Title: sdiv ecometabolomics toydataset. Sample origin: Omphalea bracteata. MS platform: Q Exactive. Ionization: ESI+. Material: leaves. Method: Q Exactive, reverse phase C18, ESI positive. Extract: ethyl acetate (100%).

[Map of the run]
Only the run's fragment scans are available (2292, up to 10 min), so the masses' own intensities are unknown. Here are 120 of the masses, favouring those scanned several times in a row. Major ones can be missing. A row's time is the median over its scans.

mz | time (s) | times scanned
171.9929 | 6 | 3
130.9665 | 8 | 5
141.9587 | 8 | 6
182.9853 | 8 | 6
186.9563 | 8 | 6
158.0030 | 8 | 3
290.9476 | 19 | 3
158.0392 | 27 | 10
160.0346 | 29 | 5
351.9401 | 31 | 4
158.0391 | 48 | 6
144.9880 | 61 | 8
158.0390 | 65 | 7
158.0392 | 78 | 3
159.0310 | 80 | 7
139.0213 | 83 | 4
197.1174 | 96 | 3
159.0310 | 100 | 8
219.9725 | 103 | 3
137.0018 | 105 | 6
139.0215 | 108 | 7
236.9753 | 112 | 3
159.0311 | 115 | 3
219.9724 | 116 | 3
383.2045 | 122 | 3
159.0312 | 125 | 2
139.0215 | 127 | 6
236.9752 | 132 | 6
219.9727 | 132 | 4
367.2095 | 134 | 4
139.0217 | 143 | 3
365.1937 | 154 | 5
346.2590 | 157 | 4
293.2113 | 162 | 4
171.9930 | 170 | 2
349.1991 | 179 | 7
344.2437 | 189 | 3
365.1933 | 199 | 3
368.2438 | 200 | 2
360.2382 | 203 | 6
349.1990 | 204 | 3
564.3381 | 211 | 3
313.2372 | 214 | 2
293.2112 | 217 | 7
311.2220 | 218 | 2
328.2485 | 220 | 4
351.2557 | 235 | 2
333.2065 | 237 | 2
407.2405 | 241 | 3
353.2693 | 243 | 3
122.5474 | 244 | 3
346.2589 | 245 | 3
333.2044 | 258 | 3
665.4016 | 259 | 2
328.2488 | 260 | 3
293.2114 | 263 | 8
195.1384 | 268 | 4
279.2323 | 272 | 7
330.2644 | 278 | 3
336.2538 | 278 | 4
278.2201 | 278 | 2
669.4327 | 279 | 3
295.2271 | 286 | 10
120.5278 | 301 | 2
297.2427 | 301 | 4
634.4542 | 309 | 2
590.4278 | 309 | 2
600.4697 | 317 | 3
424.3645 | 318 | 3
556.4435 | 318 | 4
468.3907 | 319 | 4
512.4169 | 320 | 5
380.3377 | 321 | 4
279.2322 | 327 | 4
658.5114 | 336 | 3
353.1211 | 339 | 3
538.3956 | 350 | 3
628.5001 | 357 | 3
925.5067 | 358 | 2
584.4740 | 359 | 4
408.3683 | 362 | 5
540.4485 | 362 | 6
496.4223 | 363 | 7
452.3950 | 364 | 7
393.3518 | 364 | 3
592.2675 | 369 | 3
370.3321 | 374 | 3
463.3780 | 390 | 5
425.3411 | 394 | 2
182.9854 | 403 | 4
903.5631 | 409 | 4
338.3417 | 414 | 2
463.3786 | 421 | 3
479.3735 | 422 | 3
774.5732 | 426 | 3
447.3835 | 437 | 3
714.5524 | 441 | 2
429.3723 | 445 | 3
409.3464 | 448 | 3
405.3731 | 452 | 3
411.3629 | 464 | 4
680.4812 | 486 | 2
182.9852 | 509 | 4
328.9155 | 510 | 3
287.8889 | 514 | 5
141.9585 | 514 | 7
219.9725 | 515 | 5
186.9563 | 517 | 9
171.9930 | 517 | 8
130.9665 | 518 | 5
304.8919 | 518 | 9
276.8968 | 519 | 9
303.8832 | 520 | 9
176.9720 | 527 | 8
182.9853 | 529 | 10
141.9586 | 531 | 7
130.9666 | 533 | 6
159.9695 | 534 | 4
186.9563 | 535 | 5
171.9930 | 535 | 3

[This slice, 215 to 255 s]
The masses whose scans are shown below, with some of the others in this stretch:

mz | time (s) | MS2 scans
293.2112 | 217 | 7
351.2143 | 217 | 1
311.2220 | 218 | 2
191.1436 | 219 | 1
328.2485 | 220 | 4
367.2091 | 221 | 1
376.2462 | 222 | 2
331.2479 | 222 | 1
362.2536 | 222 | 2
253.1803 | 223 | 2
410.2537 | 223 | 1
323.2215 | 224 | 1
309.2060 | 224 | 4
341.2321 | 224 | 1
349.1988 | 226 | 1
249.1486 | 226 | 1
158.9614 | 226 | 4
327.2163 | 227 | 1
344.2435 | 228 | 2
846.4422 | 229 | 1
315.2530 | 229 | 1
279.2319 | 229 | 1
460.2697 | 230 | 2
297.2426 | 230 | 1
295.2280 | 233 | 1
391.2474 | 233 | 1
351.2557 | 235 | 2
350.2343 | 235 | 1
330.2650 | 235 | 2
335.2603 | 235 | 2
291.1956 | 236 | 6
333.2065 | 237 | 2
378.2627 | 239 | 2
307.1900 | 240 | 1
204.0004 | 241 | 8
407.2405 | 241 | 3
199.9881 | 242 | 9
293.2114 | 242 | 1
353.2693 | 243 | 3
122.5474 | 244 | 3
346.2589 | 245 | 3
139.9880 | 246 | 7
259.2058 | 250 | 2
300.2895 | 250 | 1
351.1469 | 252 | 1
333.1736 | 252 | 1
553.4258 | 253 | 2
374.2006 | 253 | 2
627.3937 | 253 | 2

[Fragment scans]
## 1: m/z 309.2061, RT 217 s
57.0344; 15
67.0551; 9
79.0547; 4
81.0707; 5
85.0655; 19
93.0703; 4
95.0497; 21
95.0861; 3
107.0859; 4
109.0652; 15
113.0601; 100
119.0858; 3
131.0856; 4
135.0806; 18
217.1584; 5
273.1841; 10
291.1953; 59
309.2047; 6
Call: The ion is C18H29O4+. (p = 0.97).
Annotated peaks:
  57.0344 C3H5O+
  67.0551 C5H7+
  79.0547 C6H7+
  81.0707 C6H9+
  85.0655 C5H9O+
  95.0497 C6H7O+
  107.0859 C8H11+
  109.0652 C7H9O+
  113.0601 C6H9O2+
  131.0856 C10H11+
  135.0806 C9H11O+
  291.1953 C18H27O3+ (H2O lost)
  309.2047 C18H29O4+ precursor

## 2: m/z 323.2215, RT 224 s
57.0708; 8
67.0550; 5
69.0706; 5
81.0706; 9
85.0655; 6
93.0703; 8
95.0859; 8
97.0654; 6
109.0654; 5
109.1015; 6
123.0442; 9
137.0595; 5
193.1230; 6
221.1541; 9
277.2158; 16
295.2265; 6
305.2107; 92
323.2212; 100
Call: The ion is C19H31O4+.

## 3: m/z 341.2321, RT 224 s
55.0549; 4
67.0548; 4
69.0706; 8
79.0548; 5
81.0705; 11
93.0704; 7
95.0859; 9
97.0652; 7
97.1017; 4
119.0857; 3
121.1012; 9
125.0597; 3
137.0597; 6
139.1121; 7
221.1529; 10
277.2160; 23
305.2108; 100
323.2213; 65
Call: The ion is C19H33O5+. (p = 0.98).
Annotated peaks:
  55.0549 C4H7+
  67.0548 C5H7+
  69.0706 C5H9+
  79.0548 C6H7+
  81.0705 C6H9+
  93.0704 C7H9+
  95.0859 C7H11+
  97.0652 C6H9O+
  97.1017 C7H13+
  121.1012 C9H13+
  137.0597 C8H9O2+
  139.1121 C9H15O+
  277.2160 C18H29O2+ (CH2O2 + H2O lost)
  305.2108 C19H29O3+ (2 H2O lost)

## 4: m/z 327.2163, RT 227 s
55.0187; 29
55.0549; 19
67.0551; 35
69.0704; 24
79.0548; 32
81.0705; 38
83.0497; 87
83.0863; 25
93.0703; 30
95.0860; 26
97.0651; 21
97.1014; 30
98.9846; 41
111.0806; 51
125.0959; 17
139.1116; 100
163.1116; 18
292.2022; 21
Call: Tentative composition C18H31O5+. (p = 0.84).
Annotated peaks:
  55.0187 C3H3O+
  55.0549 C4H7+
  67.0551 C5H7+
  69.0704 C5H9+
  79.0548 C6H7+
  81.0705 C6H9+
  83.0497 C5H7O+
  83.0863 C6H11+
  93.0703 C7H9+
  95.0860 C7H11+
  97.0651 C6H9O+
  97.1014 C7H13+
  111.0806 C7H11O+
  125.0959 C8H13O+
  139.1116 C9H15O+
  163.1116 C11H15O+

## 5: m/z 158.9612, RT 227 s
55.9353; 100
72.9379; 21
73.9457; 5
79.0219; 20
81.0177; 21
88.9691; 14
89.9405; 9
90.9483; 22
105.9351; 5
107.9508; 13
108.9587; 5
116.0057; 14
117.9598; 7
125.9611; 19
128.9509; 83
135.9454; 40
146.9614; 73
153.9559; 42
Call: Reads as inorganic or metal-containing ion. (p = 0.80)

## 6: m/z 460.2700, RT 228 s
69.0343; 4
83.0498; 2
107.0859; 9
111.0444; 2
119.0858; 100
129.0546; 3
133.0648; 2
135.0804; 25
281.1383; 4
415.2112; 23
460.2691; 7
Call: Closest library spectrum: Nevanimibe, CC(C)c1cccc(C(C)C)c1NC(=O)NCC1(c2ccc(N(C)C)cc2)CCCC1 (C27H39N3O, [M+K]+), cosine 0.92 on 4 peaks; too weak to name it. Tentative formulas, best first: C26H38NO6+, score 0.85. Assuming C26H38NO6+: assigned product ions: 415.2112 C24H31O6+, 281.1383 C15H21O5+, 135.0804 C9H11O+, 119.0858 C9H11+, 107.0859 C8H11+, 69.0343 C4H5O+.

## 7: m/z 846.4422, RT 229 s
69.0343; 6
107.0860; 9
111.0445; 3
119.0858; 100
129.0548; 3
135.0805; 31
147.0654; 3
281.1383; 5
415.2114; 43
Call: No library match. Formula: undetermined. Fragments with one fitting formula: 119.0858 C9H11+, 107.0860 C8H11+, 69.0343 C4H5O+.

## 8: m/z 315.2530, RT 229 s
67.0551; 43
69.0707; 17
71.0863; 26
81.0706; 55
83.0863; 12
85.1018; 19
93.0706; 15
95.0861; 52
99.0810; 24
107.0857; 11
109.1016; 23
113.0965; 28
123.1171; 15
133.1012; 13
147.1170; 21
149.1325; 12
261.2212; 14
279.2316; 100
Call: Likely formula C18H34O4 ([M+H]+, ion C18H35O4+). (p = 0.93). Likely class: Fatty Acyls.
Annotated peaks:
  67.0551 C5H7+
  69.0707 C5H9+
  71.0863 C5H11+
  81.0706 C6H9+
  83.0863 C6H11+
  85.1018 C6H13+
  93.0706 C7H9+
  95.0861 C7H11+
  99.0810 C6H11O+
  107.0857 C8H11+
  109.1016 C8H13+
  113.0965 C7H13O+
  123.1171 C9H15+
  133.1012 C10H13+
  147.1170 C11H15+
  149.1325 C11H17+
  261.2212 C18H29O+ (3 H2O lost)
  279.2316 C18H31O2+ (2 H2O lost)

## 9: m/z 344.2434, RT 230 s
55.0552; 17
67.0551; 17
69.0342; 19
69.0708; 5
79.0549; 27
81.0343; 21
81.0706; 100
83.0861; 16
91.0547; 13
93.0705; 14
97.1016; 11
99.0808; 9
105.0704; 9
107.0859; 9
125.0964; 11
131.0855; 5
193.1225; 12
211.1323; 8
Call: Likely formula C18H30O5 ([M+NH4]+, ion C18H34NO5+). (p = 0.96).
Annotated peaks:
  55.0552 C4H7+
  67.0551 C5H7+
  69.0342 C4H5O+
  69.0708 C5H9+
  79.0549 C6H7+
  81.0343 C5H5O+
  81.0706 C6H9+
  83.0861 C6H11+
  91.0547 C7H7+
  93.0705 C7H9+
  97.1016 C7H13+
  99.0808 C6H11O+
  105.0704 C8H9+
  107.0859 C8H11+
  125.0964 C8H13O+
  131.0855 C10H11+

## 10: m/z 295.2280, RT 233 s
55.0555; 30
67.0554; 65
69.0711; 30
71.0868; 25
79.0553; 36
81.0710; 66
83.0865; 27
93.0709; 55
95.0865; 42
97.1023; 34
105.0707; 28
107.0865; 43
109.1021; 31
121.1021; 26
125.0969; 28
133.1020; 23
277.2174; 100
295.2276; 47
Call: The ion is C18H31O3+. (p = 1.00).
Annotated peaks:
  67.0554 C5H7+
  69.0711 C5H9+
  71.0868 C5H11+
  79.0553 C6H7+
  81.0710 C6H9+
  83.0865 C6H11+
  93.0709 C7H9+
  95.0865 C7H11+
  97.1023 C7H13+
  105.0707 C8H9+
  107.0865 C8H11+
  109.1021 C8H13+
  121.1021 C9H13+
  125.0969 C8H13O+
  133.1020 C10H13+
  277.2174 C18H29O2+ (H2O lost)
  295.2276 C18H31O3+ precursor

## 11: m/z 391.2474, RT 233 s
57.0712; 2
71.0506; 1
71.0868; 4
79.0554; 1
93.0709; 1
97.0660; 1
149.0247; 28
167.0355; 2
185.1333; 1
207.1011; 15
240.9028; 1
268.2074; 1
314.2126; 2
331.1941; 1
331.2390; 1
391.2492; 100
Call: Tentative composition C21H36NaO5+. A better scan would help confirm this. (p = 0.68).
Annotated peaks:
  71.0868 C5H11+
  149.0247 C8H5O3+
  167.0355 C8H7O4+
  207.1011 C10H16NaO3+
  391.2492 C21H36NaO5+ precursor

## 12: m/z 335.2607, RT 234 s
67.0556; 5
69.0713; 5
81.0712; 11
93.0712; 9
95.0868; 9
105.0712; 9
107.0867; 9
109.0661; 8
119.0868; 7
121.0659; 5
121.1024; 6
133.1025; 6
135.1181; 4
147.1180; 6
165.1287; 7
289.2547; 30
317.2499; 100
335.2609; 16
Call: The ion is C21H35O3+. (p = 0.99).
Annotated peaks:
  93.0712 C7H9+
  95.0868 C7H11+
  105.0712 C8H9+
  107.0867 C8H11+
  109.0661 C7H9O+
  119.0868 C9H11+
  121.0659 C8H9O+
  121.1024 C9H13+
  133.1025 C10H13+
  135.1181 C10H15+
  147.1180 C11H15+
  165.1287 C11H17O+
  289.2547 C20H33O+ (CH2O2 lost)
  317.2499 C21H33O2+ (H2O lost)
  335.2609 C21H35O3+ precursor

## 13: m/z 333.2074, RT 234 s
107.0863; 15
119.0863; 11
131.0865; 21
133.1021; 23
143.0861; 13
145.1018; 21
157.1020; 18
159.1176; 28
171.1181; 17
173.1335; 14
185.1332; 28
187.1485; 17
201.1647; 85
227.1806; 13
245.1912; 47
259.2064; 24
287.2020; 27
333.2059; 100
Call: Likely formula C20H28O4 ([M+H]+, ion C20H29O4+). (p = 0.85).
Annotated peaks:
  107.0863 C8H11+
  119.0863 C9H11+
  131.0865 C10H11+
  133.1021 C10H13+
  143.0861 C11H11+
  145.1018 C11H13+
  157.1020 C12H13+
  159.1176 C12H15+
  171.1181 C13H15+
  173.1335 C13H17+
  185.1332 C14H17+
  187.1485 C14H19+
  201.1647 C15H21+
  227.1806 C17H23+
  245.1912 C17H25O+ (C3H4O3 lost)
  259.2064 C18H27O+ (C2H2O3 lost)
  287.2020 C19H27O2+ (CH2O2 lost)
  333.2059 C20H29O4+ precursor

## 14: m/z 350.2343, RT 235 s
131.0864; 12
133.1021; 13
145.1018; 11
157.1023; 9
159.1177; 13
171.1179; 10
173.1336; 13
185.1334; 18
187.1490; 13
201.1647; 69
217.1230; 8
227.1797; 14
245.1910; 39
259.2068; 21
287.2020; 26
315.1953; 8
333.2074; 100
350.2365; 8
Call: Appears at about the same time as scan 13, and together they fit one molecule, C20H28O4, as [M+H]+ there and [M+NH4]+ here. That would make the ion C20H32NO4+.
Annotated peaks:
  131.0864 C10H11+
  133.1021 C10H13+
  145.1018 C11H13+
  157.1023 C12H13+
  159.1177 C12H15+
  171.1179 C13H15+
  173.1336 C13H17+
  185.1334 C14H17+
  187.1490 C14H19+
  201.1647 C15H21+
  217.1230 C14H17O2+
  227.1797 C17H23+
  245.1910 C17H25O+
  259.2068 C18H27O+ (C2H5NO3 lost)
  287.2020 C19H27O2+ (CH5NO2 lost)
  315.1953 C20H27O3+ (H2O + NH3 lost)
  333.2074 C20H29O4+ (NH3 lost)
  350.2365 C20H32NO4+ precursor

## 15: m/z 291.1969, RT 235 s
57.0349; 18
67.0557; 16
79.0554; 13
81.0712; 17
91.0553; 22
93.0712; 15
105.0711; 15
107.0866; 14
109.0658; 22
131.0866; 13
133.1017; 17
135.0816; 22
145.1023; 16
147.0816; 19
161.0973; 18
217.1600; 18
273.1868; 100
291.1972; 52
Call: The ion is C18H27O3+. (p = 1.00).
Annotated peaks:
  79.0554 C6H7+
  81.0712 C6H9+
  91.0553 C7H7+
  93.0712 C7H9+
  105.0711 C8H9+
  107.0866 C8H11+
  109.0658 C7H9O+
  131.0866 C10H11+
  133.1017 C10H13+
  135.0816 C9H11O+
  145.1023 C11H13+
  147.0816 C10H11O+
  161.0973 C11H13O+
  217.1600 C15H21O+ (C3H6O2 lost)
  273.1868 C18H25O2+ (H2O lost)
  291.1972 C18H27O3+ precursor

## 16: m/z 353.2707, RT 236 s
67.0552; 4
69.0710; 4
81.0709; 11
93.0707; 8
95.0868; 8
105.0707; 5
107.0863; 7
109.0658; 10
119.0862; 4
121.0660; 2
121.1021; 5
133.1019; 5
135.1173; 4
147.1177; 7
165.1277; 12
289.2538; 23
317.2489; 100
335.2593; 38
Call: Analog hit: FA 18:2;O3 | [M+H-H2O]+ | delta +42.0470 | +C3H6. 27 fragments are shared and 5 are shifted. Ion formula C21H37O4+. The scaffold is a hypothesis.
Annotated peaks:
  67.0552 C5H7+
  69.0710 C5H9+
  81.0709 C6H9+
  93.0707 C7H9+
  95.0868 C7H11+
  105.0707 C8H9+
  107.0863 C8H11+
  109.0658 C7H9O+
  119.0862 C9H11+
  121.1021 C9H13+
  133.1019 C10H13+
  135.1173 C10H15+
  147.1177 C11H15+
  165.1277 C11H17O+
  317.2489 C21H33O2+ (2 H2O lost)
  335.2593 C21H35O3+ (H2O lost)

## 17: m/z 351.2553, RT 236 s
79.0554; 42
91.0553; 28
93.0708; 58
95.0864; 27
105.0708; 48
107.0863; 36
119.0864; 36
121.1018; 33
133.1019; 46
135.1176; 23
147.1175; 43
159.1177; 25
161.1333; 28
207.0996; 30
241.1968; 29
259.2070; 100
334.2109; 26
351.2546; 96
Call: Likely formula C21H34O4 ([M+H]+, ion C21H35O4+). (p = 0.91).
Annotated peaks:
  79.0554 C6H7+
  91.0553 C7H7+
  93.0708 C7H9+
  95.0864 C7H11+
  105.0708 C8H9+
  107.0863 C8H11+
  119.0864 C9H11+
  121.1018 C9H13+
  133.1019 C10H13+
  135.1176 C10H15+
  147.1175 C11H15+
  159.1177 C12H15+
  161.1333 C12H17+
  241.1968 C18H25+
  259.2070 C18H27O+ (C3H8O3 lost)
  351.2546 C21H35O4+ precursor

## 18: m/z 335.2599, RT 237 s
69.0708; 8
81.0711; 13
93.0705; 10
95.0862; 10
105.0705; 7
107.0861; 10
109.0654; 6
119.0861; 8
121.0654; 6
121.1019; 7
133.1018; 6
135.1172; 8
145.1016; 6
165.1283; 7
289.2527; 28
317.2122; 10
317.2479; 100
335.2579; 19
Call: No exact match. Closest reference: FA 18:2;O3 ([M+H-2H2O]+ 293.2111), shifted by +42.0470 (+C3H6). (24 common, 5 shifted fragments) Ion formula C21H35O3+. The scaffold is a hypothesis.
Annotated peaks:
  69.0708 C5H9+
  81.0711 C6H9+
  93.0705 C7H9+
  95.0862 C7H11+
  105.0705 C8H9+
  107.0861 C8H11+
  109.0654 C7H9O+
  119.0861 C9H11+
  121.0654 C8H9O+
  121.1019 C9H13+
  133.1018 C10H13+
  135.1172 C10H15+
  145.1016 C11H13+
  165.1283 C11H17O+
  289.2527 C20H33O+ (CH2O2 lost)
  317.2479 C21H33O2+ (H2O lost)
  335.2579 C21H35O3+ precursor

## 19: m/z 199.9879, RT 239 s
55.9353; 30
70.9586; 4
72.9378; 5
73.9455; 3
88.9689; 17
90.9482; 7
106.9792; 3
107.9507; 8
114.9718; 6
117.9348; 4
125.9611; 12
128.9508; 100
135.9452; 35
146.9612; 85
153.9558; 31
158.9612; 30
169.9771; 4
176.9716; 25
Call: Reads as inorganic or metal-containing ion. (p = 0.80)

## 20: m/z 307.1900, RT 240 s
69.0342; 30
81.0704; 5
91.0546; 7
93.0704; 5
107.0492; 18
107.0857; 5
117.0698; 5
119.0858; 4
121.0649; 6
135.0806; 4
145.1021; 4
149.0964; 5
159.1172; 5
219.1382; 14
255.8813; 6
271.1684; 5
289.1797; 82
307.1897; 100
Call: The ion is C18H27O4+. (p = 0.97).
Annotated peaks:
  69.0342 C4H5O+
  81.0704 C6H9+
  91.0546 C7H7+
  93.0704 C7H9+
  107.0492 C7H7O+
  107.0857 C8H11+
  117.0698 C9H9+
  119.0858 C9H11+
  121.0649 C8H9O+
  135.0806 C9H11O+
  145.1021 C11H13+
  149.0964 C10H13O+
  159.1172 C12H15+
  219.1382 C14H19O2+ (C4H8O2 lost)
  289.1797 C18H25O3+ (H2O lost)
  307.1897 C18H27O4+ precursor

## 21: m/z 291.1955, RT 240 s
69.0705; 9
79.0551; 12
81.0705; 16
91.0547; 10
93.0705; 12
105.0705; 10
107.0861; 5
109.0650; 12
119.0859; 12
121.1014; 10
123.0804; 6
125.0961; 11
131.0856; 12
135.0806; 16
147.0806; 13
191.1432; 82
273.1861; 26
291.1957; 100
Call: Tentative composition C18H27O3+. (p = 0.80).
Annotated peaks:
  69.0705 C5H9+
  79.0551 C6H7+
  81.0705 C6H9+
  91.0547 C7H7+
  93.0705 C7H9+
  105.0705 C8H9+
  107.0861 C8H11+
  109.0650 C7H9O+
  119.0859 C9H11+
  121.1014 C9H13+
  123.0804 C8H11O+
  125.0961 C8H13O+
  131.0856 C10H11+
  135.0806 C9H11O+
  147.0806 C10H11O+
  191.1432 C13H19O+
  273.1861 C18H25O2+ (H2O lost)
  291.1957 C18H27O3+ precursor

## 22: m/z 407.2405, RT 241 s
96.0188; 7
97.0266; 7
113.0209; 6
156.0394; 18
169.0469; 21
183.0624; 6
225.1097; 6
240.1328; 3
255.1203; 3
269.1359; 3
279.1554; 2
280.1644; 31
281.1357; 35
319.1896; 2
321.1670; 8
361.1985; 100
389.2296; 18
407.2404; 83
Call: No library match. Formula: undetermined. Losses from the precursor: C2H6O to 361.1985.

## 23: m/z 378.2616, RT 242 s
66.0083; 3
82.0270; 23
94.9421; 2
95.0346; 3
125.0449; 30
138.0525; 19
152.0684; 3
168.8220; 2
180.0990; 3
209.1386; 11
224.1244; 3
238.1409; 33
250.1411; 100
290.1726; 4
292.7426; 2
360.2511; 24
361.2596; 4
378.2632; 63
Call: Tentative composition C20H37NNaO4+. This ion alone may not settle the call.

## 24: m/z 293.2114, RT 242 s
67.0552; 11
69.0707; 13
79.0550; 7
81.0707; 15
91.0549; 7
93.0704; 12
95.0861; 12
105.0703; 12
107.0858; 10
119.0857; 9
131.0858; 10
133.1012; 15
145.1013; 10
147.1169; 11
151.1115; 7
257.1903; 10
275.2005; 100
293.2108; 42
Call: Likely formula C18H28O3 ([M+H]+, ion C18H29O3+). (p = 0.82). Likely class: Fatty Acyls.
Annotated peaks:
  67.0552 C5H7+
  69.0707 C5H9+
  79.0550 C6H7+
  81.0707 C6H9+
  91.0549 C7H7+
  93.0704 C7H9+
  95.0861 C7H11+
  105.0703 C8H9+
  107.0858 C8H11+
  119.0857 C9H11+
  131.0858 C10H11+
  133.1012 C10H13+
  145.1013 C11H13+
  147.1169 C11H15+
  151.1115 C10H15O+
  257.1903 C18H25O+ (2 H2O lost)
  275.2005 C18H27O2+ (H2O lost)
  293.2108 C18H29O3+ precursor

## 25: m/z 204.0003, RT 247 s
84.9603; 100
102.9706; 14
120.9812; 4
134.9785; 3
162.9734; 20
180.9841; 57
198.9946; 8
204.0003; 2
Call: Reads as inorganic or metal-containing ion. (p = 0.80)

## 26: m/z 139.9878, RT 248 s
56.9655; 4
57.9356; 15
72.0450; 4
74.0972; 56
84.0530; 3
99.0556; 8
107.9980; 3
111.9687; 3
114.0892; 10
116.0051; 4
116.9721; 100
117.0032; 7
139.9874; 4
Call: Reads as inorganic or metal-containing ion. A better scan would help confirm this. (p = 0.78)

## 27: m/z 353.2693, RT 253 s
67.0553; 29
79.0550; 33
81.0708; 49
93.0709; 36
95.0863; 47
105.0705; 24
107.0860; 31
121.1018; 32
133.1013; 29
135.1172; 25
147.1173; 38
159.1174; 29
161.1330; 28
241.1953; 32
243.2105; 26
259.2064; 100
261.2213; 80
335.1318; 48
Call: Lipid MG 18:3 (C21H36O4, [M+H]+); chains and positions are not fixed. (p = 0.91).
Annotated peaks:
  67.0553 C5H7+
  79.0550 C6H7+
  81.0708 C6H9+
  93.0709 C7H9+
  95.0863 C7H11+
  105.0705 C8H9+
  107.0860 C8H11+
  121.1018 C9H13+
  133.1013 C10H13+
  135.1172 C10H15+
  147.1173 C11H15+
  159.1174 C12H15+
  161.1330 C12H17+
  241.1953 C18H25+
  243.2105 C18H27+
  259.2064 C18H27O+
  261.2213 C18H29O+ (C3H8O3 lost)

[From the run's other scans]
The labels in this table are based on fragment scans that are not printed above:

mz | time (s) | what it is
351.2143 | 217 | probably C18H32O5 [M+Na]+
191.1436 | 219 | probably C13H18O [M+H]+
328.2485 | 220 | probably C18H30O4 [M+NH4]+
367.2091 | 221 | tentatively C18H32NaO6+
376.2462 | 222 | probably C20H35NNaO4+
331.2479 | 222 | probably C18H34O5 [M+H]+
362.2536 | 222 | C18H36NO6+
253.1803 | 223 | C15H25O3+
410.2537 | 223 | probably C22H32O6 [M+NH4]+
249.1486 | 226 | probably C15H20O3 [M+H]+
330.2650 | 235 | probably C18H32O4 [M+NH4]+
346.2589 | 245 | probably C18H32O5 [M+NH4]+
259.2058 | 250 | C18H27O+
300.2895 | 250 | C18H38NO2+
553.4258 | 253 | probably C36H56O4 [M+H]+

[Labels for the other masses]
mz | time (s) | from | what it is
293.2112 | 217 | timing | probably [M+H-H2O]+ of the molecule that gives 328.2485 (C18H30O4)
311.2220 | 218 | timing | probably [M+H]+ of the molecule that gives 328.2485 (C18H30O4)
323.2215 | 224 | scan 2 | probably C19H31O4+
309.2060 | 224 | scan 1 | C18H29O4+
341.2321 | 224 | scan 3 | C19H33O5+
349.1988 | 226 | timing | probably [M+Na]+ of the molecule that gives 344.2435 (C18H30O5)
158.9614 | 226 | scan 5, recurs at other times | probably an inorganic or metal-containing ion (perhaps background, or a peak's tail)
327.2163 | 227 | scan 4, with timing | probably [M+H]+ of the molecule that gives 344.2435 (C18H30O5)
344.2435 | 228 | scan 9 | probably C18H30O5 [M+NH4]+
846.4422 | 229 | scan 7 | not assigned
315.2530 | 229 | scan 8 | probably C18H34O4 [M+H]+
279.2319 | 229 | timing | probably [M+H-2H2O]+ of the molecule that gives 315.2530 (C18H34O4)
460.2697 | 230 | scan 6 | not assigned
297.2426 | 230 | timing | probably [M+H-H2O]+ of the molecule that gives 315.2530 (C18H34O4)
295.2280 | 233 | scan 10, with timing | probably [M+H-H2O]+ of the molecule that gives 330.2650 (C18H32O4)
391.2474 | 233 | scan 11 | tentatively C21H36NaO5+
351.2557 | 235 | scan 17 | probably C21H34O4 [M+H]+
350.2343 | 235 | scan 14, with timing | probably [M+NH4]+ of the molecule that gives 333.2065 (C20H28O4)
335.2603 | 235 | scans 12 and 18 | C21H35O3+
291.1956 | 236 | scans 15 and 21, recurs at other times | C18H27O3+ (perhaps background, or a peak's tail)
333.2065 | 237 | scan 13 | probably C20H28O4 [M+H]+
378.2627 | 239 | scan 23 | tentatively C20H37NNaO4+
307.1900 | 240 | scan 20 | C18H27O4+
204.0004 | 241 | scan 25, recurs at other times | probably an inorganic or metal-containing ion (perhaps background, or a peak's tail)
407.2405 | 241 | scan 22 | not assigned
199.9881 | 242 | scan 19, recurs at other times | probably an inorganic or metal-containing ion (perhaps background, or a peak's tail)
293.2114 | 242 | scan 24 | probably C18H28O3 [M+H]+
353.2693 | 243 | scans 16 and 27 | MG 18:3, C21H36O4 [M+H]+
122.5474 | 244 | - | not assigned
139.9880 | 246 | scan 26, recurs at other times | probably an inorganic or metal-containing ion (perhaps background, or a peak's tail)
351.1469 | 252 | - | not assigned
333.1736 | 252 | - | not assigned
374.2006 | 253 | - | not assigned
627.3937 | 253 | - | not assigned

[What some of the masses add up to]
- At 220 s, 3 masses probably come from one molecule, C18H30O4: 328.2485 [M+NH4]+, 311.2220 [M+H]+ and 293.2112 [M+H-H2O]+.
- At 228 s, 3 masses probably come from one molecule, C18H30O5: 344.2435 [M+NH4]+, 327.2163 [M+H]+ and 349.1988 [M+Na]+.
- At 229 s, 3 masses probably come from one molecule, C18H34O4: 315.2530 [M+H]+, 297.2426 [M+H-H2O]+ and 279.2319 [M+H-2H2O]+.
- At 235 s, 2 masses probably come from one molecule, C18H32O4: 330.2650 [M+NH4]+ and 295.2280 [M+H-H2O]+.
- At 237 s, 2 masses probably come from one molecule, C20H28O4: 333.2065 [M+H]+ and 350.2343 [M+NH4]+.